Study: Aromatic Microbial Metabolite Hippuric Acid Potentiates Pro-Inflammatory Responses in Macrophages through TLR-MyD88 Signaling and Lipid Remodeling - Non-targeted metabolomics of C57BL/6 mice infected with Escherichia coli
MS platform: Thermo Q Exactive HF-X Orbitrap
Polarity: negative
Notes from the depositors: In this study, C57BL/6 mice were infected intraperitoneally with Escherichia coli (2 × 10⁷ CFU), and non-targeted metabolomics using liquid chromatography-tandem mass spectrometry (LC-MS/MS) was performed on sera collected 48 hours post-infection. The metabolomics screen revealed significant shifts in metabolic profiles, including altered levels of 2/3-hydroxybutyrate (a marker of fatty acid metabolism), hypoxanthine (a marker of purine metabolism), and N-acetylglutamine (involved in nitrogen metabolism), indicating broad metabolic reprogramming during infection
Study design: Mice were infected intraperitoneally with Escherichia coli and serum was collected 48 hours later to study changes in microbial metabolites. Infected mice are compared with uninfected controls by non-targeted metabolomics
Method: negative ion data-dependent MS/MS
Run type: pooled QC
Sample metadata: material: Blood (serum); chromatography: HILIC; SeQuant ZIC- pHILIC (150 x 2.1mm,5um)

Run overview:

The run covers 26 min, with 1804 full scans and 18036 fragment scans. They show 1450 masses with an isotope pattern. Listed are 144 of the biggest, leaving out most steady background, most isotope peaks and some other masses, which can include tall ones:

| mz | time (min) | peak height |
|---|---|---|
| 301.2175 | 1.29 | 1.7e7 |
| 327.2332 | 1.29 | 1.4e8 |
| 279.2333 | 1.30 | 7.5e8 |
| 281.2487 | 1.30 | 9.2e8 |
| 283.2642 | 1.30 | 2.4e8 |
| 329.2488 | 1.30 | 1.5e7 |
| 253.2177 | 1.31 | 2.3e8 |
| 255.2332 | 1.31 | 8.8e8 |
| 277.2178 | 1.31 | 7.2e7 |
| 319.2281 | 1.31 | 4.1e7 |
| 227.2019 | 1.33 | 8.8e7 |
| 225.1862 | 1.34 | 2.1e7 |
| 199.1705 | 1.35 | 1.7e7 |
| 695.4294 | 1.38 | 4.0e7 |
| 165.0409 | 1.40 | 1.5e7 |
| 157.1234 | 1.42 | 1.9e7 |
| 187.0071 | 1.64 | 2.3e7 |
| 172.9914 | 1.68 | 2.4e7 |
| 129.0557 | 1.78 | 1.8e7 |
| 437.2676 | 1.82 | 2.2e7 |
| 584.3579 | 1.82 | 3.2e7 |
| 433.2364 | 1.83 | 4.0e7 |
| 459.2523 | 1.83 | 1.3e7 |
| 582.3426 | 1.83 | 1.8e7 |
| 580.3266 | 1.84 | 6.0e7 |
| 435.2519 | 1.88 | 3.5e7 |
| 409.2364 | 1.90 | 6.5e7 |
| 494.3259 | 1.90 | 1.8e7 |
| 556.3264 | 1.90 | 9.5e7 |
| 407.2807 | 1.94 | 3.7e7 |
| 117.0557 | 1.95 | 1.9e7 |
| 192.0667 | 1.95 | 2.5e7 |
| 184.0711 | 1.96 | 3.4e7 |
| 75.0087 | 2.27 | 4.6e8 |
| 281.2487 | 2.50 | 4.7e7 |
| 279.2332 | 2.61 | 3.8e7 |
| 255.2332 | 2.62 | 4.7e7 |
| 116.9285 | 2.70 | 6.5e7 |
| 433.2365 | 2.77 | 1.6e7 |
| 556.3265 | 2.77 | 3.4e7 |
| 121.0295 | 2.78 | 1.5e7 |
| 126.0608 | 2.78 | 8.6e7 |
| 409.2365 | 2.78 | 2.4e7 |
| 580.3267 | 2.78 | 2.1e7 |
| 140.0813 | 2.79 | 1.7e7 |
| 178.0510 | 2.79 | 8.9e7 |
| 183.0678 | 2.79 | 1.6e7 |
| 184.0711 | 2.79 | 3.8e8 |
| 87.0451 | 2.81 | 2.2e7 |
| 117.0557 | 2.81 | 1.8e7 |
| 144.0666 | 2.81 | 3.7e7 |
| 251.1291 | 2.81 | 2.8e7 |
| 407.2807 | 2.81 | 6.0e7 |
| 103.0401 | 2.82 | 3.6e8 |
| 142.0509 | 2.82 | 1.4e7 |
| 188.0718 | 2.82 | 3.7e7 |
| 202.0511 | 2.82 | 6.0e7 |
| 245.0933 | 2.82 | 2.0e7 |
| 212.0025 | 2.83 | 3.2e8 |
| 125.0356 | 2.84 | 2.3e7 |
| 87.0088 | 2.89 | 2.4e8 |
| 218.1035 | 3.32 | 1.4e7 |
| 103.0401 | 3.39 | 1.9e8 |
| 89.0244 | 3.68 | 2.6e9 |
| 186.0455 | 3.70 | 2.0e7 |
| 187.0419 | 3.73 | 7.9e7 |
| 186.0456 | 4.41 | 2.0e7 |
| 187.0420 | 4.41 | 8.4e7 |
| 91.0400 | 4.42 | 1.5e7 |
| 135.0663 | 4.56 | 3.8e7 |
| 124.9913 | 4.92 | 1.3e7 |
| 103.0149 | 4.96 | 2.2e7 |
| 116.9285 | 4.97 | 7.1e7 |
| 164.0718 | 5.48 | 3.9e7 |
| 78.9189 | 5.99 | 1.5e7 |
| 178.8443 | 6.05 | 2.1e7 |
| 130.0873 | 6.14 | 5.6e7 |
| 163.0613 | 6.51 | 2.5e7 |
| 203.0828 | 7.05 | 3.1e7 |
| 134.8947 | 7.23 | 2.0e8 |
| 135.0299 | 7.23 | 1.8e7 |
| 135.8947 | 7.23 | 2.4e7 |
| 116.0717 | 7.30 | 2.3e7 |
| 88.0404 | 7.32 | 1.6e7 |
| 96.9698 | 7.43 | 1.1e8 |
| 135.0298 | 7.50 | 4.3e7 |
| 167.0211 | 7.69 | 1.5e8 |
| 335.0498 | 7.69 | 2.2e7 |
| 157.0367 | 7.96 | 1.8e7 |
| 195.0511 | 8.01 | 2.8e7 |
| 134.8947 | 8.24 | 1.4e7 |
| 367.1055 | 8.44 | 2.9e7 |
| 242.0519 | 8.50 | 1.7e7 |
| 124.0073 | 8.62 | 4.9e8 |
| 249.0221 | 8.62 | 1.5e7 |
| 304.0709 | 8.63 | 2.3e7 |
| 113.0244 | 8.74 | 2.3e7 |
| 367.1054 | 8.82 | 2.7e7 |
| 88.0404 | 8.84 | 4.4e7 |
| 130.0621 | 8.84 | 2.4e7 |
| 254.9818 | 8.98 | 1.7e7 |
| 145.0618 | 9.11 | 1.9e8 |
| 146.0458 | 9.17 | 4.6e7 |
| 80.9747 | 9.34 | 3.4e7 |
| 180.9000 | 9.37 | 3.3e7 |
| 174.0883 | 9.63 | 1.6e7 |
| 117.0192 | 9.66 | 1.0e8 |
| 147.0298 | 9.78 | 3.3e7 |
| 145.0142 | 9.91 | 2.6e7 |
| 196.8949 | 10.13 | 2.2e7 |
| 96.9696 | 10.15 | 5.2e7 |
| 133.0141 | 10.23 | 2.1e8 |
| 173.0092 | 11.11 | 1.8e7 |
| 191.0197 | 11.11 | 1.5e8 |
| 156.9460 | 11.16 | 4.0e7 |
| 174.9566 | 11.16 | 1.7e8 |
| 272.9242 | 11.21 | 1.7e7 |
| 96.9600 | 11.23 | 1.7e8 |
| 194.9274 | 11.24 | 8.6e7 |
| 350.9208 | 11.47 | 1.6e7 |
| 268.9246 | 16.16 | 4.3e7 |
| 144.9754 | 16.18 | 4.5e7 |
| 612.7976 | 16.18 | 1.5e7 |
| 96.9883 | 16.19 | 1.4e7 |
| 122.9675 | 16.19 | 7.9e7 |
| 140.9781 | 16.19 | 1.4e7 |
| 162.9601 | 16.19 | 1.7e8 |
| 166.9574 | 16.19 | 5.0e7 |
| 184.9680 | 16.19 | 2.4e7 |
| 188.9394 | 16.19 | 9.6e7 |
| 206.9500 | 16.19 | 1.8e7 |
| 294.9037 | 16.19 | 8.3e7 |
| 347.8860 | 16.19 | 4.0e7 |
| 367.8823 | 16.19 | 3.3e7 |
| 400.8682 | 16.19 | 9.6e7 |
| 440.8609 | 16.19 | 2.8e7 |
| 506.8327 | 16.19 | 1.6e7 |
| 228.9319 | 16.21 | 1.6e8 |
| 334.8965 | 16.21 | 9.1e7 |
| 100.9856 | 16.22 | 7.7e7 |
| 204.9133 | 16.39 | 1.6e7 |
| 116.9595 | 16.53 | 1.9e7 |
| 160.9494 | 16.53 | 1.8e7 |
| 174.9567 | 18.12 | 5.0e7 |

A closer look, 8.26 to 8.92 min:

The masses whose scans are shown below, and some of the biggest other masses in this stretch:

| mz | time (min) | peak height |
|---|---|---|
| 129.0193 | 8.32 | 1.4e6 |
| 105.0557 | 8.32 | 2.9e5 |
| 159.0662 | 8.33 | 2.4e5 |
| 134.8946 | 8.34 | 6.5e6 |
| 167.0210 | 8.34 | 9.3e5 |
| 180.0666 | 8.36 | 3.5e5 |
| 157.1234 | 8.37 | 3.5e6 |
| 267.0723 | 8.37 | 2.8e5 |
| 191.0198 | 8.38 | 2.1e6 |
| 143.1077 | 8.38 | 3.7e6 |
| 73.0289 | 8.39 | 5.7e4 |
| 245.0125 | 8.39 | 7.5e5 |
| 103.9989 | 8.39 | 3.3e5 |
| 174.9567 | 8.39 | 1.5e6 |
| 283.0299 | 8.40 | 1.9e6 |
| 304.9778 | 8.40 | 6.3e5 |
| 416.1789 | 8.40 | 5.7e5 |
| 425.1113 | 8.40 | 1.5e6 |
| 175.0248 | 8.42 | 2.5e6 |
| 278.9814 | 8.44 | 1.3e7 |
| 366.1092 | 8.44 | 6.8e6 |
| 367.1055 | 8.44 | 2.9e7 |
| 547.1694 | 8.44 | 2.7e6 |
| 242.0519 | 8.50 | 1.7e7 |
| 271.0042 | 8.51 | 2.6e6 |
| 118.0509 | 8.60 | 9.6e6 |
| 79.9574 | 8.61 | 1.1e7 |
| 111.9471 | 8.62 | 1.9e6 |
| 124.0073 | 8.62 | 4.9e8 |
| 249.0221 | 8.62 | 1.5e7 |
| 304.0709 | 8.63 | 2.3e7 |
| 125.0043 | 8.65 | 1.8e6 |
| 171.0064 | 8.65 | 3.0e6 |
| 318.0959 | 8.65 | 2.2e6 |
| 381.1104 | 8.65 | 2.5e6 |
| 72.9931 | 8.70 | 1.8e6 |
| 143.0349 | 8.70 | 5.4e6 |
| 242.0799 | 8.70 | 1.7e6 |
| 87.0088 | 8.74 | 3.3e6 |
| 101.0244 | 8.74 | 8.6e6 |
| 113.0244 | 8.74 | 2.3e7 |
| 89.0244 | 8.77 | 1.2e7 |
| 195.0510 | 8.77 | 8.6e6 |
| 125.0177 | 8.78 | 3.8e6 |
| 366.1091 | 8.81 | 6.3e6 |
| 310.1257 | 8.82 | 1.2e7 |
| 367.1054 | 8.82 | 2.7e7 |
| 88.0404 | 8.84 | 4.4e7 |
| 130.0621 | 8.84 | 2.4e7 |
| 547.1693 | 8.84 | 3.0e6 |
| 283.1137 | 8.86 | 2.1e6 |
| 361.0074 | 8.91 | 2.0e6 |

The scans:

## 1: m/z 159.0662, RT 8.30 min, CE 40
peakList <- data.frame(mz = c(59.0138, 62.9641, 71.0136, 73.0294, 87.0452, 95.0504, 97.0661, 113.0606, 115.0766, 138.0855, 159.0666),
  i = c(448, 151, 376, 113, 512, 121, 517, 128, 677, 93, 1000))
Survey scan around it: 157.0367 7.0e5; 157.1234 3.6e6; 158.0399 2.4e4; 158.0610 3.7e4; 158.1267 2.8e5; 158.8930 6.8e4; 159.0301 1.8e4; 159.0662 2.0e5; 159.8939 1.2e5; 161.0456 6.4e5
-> Composition C7H11O4-; not identified further.
Peak assignments:
  159.0666 C7H11O4- precursor
  115.0766 C6H11O2- (CO2 lost)
  113.0606 C6H9O2- (CH2O2 lost)
  97.0661 C6H9O- (CH2O3 lost)
  95.0504 C6H7O- (CH2O2 + H2O lost)
  87.0452 C4H7O2- (C3H4O2 lost)
  73.0294 C3H5O2- (C4H6O2 lost)
  71.0136 C3H3O2- (C4H8O2 lost)
  59.0138 C2H3O2-

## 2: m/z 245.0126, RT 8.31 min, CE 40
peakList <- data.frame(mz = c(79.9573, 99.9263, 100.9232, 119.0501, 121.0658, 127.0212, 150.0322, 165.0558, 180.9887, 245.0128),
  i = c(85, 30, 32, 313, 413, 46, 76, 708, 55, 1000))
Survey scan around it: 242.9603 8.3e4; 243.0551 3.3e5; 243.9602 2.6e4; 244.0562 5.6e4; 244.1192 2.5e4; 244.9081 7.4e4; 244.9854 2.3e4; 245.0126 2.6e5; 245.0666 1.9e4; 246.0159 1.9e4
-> Likely 3-(3-Hydroxyphenyl)propionic acid sulfate, O=C(O)CCc1cccc(OS(=O)(=O)O)c1 (C9H10O6S, [M-H]-).
Ranked candidates for C9H10O6S [M-H]-:
  3-(3-Hydroxyphenyl)propionic acid sulfate, O=C(O)CCc1cccc(OS(=O)(=O)O)c1 0.81
  something else 0.19
Peak assignments:
  245.0128 C9H9O6S- precursor
  165.0558 C9H9O3- (piece *Oc1cccc(CCC(=O)O)c1)
  150.0322 C8H6O3-•
  121.0658 C8H9O-
  119.0501 C8H7O-

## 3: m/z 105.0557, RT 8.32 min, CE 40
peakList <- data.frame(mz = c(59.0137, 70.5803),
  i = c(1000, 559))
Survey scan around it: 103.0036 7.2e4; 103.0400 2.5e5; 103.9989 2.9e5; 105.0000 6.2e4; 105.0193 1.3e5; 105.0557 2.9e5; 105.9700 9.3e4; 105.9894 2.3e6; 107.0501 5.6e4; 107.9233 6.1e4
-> Likely formula C4H10O3 ([M-H]-, ion C4H9O3-). A better scan would help confirm this.
Ranked candidates for C4H10O3 [M-H]-:
  1-Deoxy-threitol, CC(O)C(O)CO 0.31
  Diethylene glycol, OCCOCCO 0.05
  3-hydroperoxybutan-2-ol, CC(O)C(C)OO 0.03
  something else 0.61
Peak assignments:
  59.0137 C2H3O2- (C2H6O lost)

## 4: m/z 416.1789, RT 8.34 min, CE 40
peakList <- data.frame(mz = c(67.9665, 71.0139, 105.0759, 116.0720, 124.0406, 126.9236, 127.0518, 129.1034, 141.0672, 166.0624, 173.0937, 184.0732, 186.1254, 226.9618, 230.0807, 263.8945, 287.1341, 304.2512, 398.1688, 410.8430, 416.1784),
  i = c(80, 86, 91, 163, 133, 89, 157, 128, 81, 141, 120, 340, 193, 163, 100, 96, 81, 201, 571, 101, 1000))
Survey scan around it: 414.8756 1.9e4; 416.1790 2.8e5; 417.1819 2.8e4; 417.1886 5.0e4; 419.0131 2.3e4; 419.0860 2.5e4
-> Likely formula C16H27N5O8 ([M-H]-, ion C16H26N5O8-). A better scan would help confirm this.
Ranked candidates for C16H27N5O8 [M-H]-:
  CC(C)C(NC(=O)CNC(=O)CNC(=O)CNC(=O)C(N)CCC(=O)O)C(=O)O (in silico) 0.13
  something else 0.87
Peak assignments:
  416.1784 C16H26N5O8- precursor
  398.1688 C16H24N5O7- (H2O lost)
  186.1254 C8H16N3O2-
  184.0732 C7H10N3O3-
  173.0937 C7H13N2O3-
  166.0624 C7H8N3O2-
  141.0672 C6H9N2O2-
  129.1034 C6H13N2O-
  127.0518 C5H7N2O2-
  124.0406 C6H6NO2-
  116.0720 C5H10NO2-
  71.0139 C3H3O2-

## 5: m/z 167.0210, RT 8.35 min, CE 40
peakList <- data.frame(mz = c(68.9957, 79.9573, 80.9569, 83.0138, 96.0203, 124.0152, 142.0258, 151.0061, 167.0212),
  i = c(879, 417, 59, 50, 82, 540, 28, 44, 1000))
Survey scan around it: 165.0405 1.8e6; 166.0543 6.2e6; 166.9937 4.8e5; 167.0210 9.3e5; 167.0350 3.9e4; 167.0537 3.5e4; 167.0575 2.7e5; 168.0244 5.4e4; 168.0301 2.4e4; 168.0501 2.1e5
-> Composition C5H3N4O3-; not identified further.

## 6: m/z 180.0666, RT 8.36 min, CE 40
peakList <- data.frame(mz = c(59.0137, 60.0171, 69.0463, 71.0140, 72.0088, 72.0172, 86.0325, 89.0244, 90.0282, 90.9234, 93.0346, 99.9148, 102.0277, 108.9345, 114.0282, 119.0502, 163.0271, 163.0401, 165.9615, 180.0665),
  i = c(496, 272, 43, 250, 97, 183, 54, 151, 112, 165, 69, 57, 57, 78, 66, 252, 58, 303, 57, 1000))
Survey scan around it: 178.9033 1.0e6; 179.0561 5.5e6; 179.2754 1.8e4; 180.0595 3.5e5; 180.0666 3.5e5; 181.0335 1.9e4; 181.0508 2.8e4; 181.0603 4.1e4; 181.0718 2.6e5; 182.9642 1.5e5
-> Losses from the precursor: NH3 to 163.0401. No formula scored well. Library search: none. The spectrum may be mixed.

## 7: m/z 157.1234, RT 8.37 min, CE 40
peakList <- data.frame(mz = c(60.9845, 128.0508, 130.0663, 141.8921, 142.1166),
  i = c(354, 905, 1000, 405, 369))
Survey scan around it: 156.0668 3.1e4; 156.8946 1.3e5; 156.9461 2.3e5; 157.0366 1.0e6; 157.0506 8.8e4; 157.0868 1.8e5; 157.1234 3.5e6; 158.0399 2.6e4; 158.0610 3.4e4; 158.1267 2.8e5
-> Tentative composition C9H17O2-. Some main peaks are unassigned, so the spectrum may be mixed.

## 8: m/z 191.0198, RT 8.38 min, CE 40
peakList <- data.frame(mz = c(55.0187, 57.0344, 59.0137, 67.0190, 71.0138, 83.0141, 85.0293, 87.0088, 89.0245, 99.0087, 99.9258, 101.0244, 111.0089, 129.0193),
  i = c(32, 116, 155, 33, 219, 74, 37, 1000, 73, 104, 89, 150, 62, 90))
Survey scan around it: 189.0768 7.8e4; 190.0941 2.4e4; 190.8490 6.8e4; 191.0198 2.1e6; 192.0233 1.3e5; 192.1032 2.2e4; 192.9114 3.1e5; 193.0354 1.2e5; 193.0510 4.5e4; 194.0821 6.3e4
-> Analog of 2-keto-3-deoxy-d-gluconic acid (O=C(O)C(=O)CC(O)C(O)CO); mass difference +13.9793, +O -H2. Ion C6H7O7-, neutral C6H8O7. Likely change: CH2 oxidized to a carbonyl. The scaffold is a hypothesis.
Peak assignments:
  129.0193 C5H5O4- (CH2O3 lost)
  99.0087 C4H3O3- (C2H4O4 lost)
  87.0088 C3H3O3-
  85.0293 C4H5O2-
  83.0141 C4H3O2-
  71.0138 C3H3O2-
  59.0137 C2H3O2-
  57.0344 C3H5O-

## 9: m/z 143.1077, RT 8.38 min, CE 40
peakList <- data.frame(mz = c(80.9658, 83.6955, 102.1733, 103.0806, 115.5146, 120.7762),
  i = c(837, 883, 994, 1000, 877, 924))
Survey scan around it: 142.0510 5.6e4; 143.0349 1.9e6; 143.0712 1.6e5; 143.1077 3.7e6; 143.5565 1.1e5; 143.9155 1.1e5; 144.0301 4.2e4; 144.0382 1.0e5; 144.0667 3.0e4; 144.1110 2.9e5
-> Composition C8H15O2-; not identified further. A better scan would help confirm this. Some main peaks are unassigned, so the spectrum may be mixed.

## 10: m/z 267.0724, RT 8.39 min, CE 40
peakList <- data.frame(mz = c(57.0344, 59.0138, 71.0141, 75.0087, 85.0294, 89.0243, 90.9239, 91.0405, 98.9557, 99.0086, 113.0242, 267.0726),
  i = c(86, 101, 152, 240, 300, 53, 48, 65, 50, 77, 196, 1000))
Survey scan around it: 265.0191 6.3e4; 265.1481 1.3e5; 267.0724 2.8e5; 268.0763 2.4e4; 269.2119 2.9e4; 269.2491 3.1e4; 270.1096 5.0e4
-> Likely formula C9H16O9 ([M-H]-, ion C9H15O9-).
Ranked candidates for C9H16O9 [M-H]-:
  O=C(O)C1OC(OCC(O)CO)C(O)C(O)C1O (in silico) 0.06
  O=C(O)C1OC(C(O)C(O)CO)C(O)C(O)C1O 0.05
  O=C(O)C1OC(OC(CO)CO)C(O)C(O)C1O (in silico) 0.04
  something else 0.85
Peak assignments:
  267.0726 C9H15O9- precursor
  113.0242 C5H5O3-
  99.0086 C4H3O3-
  91.0405 C3H7O3-
  89.0243 C3H5O3-
  85.0294 C4H5O2-
  75.0087 C2H3O3-
  71.0141 C3H3O2-
  59.0138 C2H3O2-
  57.0344 C3H5O-

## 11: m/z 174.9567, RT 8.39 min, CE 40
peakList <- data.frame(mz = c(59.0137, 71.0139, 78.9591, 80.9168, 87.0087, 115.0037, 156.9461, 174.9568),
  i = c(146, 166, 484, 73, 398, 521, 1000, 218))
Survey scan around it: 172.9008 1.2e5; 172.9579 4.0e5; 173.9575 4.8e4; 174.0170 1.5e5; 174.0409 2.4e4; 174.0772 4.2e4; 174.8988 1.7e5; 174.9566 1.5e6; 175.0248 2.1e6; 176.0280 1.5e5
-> Likely formula CH6O6P2 ([M-H]-, ion CH5O6P2-).
Ranked candidates for CH6O6P2 [M-H]-:
  Medronic acid, O=P(O)(O)CP(=O)(O)O 0.54
  [hydroxy(hydroxymethyl)phosphoryl]phosphonic acid, O=P(O)(O)P(=O)(O)CO 0.04
  something else 0.42
Peak assignments:
  174.9568 CH5O6P2- precursor
  156.9461 CH3O5P2- (H2O lost)
  78.9591 O3P- (CH5O3P lost)

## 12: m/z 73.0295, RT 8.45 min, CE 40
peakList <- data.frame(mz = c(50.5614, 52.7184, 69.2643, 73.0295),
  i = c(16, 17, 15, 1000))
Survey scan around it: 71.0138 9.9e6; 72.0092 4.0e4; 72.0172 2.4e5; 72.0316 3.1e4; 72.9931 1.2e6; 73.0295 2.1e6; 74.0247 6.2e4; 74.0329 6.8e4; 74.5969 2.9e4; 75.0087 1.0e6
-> Composition C3H5O2-; not identified further. Possibly formed in the source.

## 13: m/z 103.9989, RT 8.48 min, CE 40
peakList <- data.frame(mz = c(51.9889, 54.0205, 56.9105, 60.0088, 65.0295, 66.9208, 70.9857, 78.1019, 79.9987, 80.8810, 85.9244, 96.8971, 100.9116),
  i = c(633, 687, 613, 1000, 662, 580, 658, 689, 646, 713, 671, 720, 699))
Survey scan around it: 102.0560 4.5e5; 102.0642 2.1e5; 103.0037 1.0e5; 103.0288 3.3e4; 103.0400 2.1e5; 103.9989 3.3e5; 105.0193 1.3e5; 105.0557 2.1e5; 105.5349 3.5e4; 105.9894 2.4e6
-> Tentative composition C2H2NO4-. Some main peaks are unassigned, so the spectrum may be mixed.

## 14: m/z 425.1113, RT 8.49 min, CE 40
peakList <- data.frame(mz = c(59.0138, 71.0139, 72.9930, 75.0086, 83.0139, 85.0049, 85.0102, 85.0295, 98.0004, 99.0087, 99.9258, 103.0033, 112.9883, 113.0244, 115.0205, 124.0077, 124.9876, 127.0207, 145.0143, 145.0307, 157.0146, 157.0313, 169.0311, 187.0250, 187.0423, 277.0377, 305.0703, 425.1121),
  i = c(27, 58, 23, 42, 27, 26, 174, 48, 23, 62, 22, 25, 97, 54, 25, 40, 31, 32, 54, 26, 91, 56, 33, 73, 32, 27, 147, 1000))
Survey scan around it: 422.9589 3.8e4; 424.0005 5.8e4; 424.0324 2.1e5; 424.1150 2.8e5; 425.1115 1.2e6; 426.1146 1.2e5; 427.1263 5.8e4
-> No formula scored well. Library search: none.

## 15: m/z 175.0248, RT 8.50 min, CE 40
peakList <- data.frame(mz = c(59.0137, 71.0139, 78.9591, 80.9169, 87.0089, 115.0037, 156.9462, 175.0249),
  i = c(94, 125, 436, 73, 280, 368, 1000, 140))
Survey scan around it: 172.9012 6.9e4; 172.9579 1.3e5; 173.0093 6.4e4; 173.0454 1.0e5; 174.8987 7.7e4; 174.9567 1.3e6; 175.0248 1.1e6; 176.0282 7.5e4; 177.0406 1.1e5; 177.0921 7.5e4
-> Composition C6H7O6-; not identified further. Some main peaks are unassigned, so the spectrum may be mixed. The spectrum may be mixed.

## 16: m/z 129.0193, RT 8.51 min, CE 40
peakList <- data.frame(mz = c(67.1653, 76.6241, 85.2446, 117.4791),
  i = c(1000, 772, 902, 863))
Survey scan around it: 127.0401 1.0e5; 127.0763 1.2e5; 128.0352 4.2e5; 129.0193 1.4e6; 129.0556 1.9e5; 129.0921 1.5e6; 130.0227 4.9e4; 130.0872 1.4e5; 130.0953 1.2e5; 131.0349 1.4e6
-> Tentative composition C5H5O4-. Another ion of the same compound would help confirm this. The spectrum may be mixed.

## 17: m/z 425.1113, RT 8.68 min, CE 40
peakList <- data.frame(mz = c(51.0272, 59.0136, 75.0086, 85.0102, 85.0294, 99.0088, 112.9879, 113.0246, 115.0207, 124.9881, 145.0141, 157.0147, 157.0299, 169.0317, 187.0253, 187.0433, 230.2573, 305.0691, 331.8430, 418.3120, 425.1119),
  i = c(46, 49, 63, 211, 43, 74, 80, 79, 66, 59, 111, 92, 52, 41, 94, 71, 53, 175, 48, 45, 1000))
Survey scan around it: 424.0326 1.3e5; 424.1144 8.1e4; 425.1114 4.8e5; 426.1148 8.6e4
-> No formula scored well. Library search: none.

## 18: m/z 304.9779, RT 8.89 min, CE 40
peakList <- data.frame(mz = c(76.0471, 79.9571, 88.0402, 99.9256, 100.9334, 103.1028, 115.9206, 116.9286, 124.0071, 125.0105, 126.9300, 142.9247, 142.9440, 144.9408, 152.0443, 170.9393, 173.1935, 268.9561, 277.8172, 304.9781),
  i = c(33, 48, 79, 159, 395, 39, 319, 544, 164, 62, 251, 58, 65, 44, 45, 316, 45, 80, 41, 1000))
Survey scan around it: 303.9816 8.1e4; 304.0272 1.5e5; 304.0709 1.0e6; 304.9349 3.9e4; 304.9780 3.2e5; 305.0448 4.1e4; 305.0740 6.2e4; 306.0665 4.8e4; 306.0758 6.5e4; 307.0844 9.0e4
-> Reads as inorganic or metal-containing ion.

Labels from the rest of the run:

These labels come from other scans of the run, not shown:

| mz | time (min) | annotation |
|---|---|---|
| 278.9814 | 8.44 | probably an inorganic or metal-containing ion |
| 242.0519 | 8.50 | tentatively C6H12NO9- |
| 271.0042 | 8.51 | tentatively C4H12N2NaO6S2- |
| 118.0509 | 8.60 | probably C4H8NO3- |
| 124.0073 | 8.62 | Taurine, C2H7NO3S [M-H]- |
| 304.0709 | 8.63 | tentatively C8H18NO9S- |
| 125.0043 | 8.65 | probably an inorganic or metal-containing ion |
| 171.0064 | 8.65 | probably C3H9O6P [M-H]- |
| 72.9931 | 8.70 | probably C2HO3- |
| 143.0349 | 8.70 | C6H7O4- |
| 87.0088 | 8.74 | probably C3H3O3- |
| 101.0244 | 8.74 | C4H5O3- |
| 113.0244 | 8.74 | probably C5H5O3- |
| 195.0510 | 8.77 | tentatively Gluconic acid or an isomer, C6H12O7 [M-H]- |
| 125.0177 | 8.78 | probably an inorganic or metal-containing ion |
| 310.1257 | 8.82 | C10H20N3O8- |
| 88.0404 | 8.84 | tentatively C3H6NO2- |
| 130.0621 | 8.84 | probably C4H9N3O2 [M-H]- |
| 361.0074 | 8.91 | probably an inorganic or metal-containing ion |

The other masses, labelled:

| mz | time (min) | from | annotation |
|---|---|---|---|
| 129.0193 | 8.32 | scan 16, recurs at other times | tentatively C5H5O4- (the spectrum may be mixed) (perhaps background, or a peak's tail) |
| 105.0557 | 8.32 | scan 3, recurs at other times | probably C4H10O3 [M-H]- (perhaps background, or a peak's tail) |
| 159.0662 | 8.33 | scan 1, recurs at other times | C7H11O4- (perhaps background, or a peak's tail) |
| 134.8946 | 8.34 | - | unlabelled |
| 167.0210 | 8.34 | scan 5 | probably C5H3N4O3- |
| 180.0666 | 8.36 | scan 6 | unlabelled |
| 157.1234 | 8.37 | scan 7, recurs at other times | tentatively C9H17O2- (the spectrum may be mixed) (perhaps background, or a peak's tail) |
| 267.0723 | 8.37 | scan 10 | probably C9H16O9 [M-H]- |
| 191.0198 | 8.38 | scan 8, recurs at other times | C6H7O7- (perhaps background, or a peak's tail) |
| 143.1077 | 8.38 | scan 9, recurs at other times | probably C8H15O2- (the spectrum may be mixed) (perhaps background, or a peak's tail) |
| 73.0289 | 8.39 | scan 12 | probably C3H5O2- |
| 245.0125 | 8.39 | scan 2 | likely 3-(3-Hydroxyphenyl)propionic acid sulfate, C9H10O6S [M-H]- |
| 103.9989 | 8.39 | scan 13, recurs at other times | tentatively C2H2NO4- (the spectrum may be mixed) (perhaps background, or a peak's tail) |
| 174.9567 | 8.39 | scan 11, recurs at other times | probably CH6O6P2 [M-H]- (perhaps background, or a peak's tail) |
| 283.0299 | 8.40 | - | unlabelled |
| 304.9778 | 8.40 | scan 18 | probably an inorganic or metal-containing ion |
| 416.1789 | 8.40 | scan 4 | probably C16H27N5O8 [M-H]- |
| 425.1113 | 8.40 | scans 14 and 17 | unlabelled |
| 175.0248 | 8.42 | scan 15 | probably C6H7O6- (the spectrum may be mixed) |
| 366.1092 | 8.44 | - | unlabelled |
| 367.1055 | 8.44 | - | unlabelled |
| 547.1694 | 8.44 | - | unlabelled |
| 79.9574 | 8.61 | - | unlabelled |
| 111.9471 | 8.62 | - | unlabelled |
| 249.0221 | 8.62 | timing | probably [2M-H]- of the molecule that gives 124.0073 (Taurine) |
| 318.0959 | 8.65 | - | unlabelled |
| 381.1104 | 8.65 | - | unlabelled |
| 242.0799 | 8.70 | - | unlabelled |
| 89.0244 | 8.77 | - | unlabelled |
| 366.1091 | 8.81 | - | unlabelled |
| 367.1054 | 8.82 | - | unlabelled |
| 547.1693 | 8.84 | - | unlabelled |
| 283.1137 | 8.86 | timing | probably [2M+Na-2H]- of the molecule that gives 130.0621 (C4H9N3O2) |

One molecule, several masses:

- At 8.62 min, 2 masses probably come from one molecule, Taurine (C2H7NO3S): 124.0073 [M-H]- and 249.0221 [2M-H]-.
- At 8.84 min, 2 masses probably come from one molecule, C4H9N3O2: 130.0621 [M-H]- and 283.1137 [2M+Na-2H]-.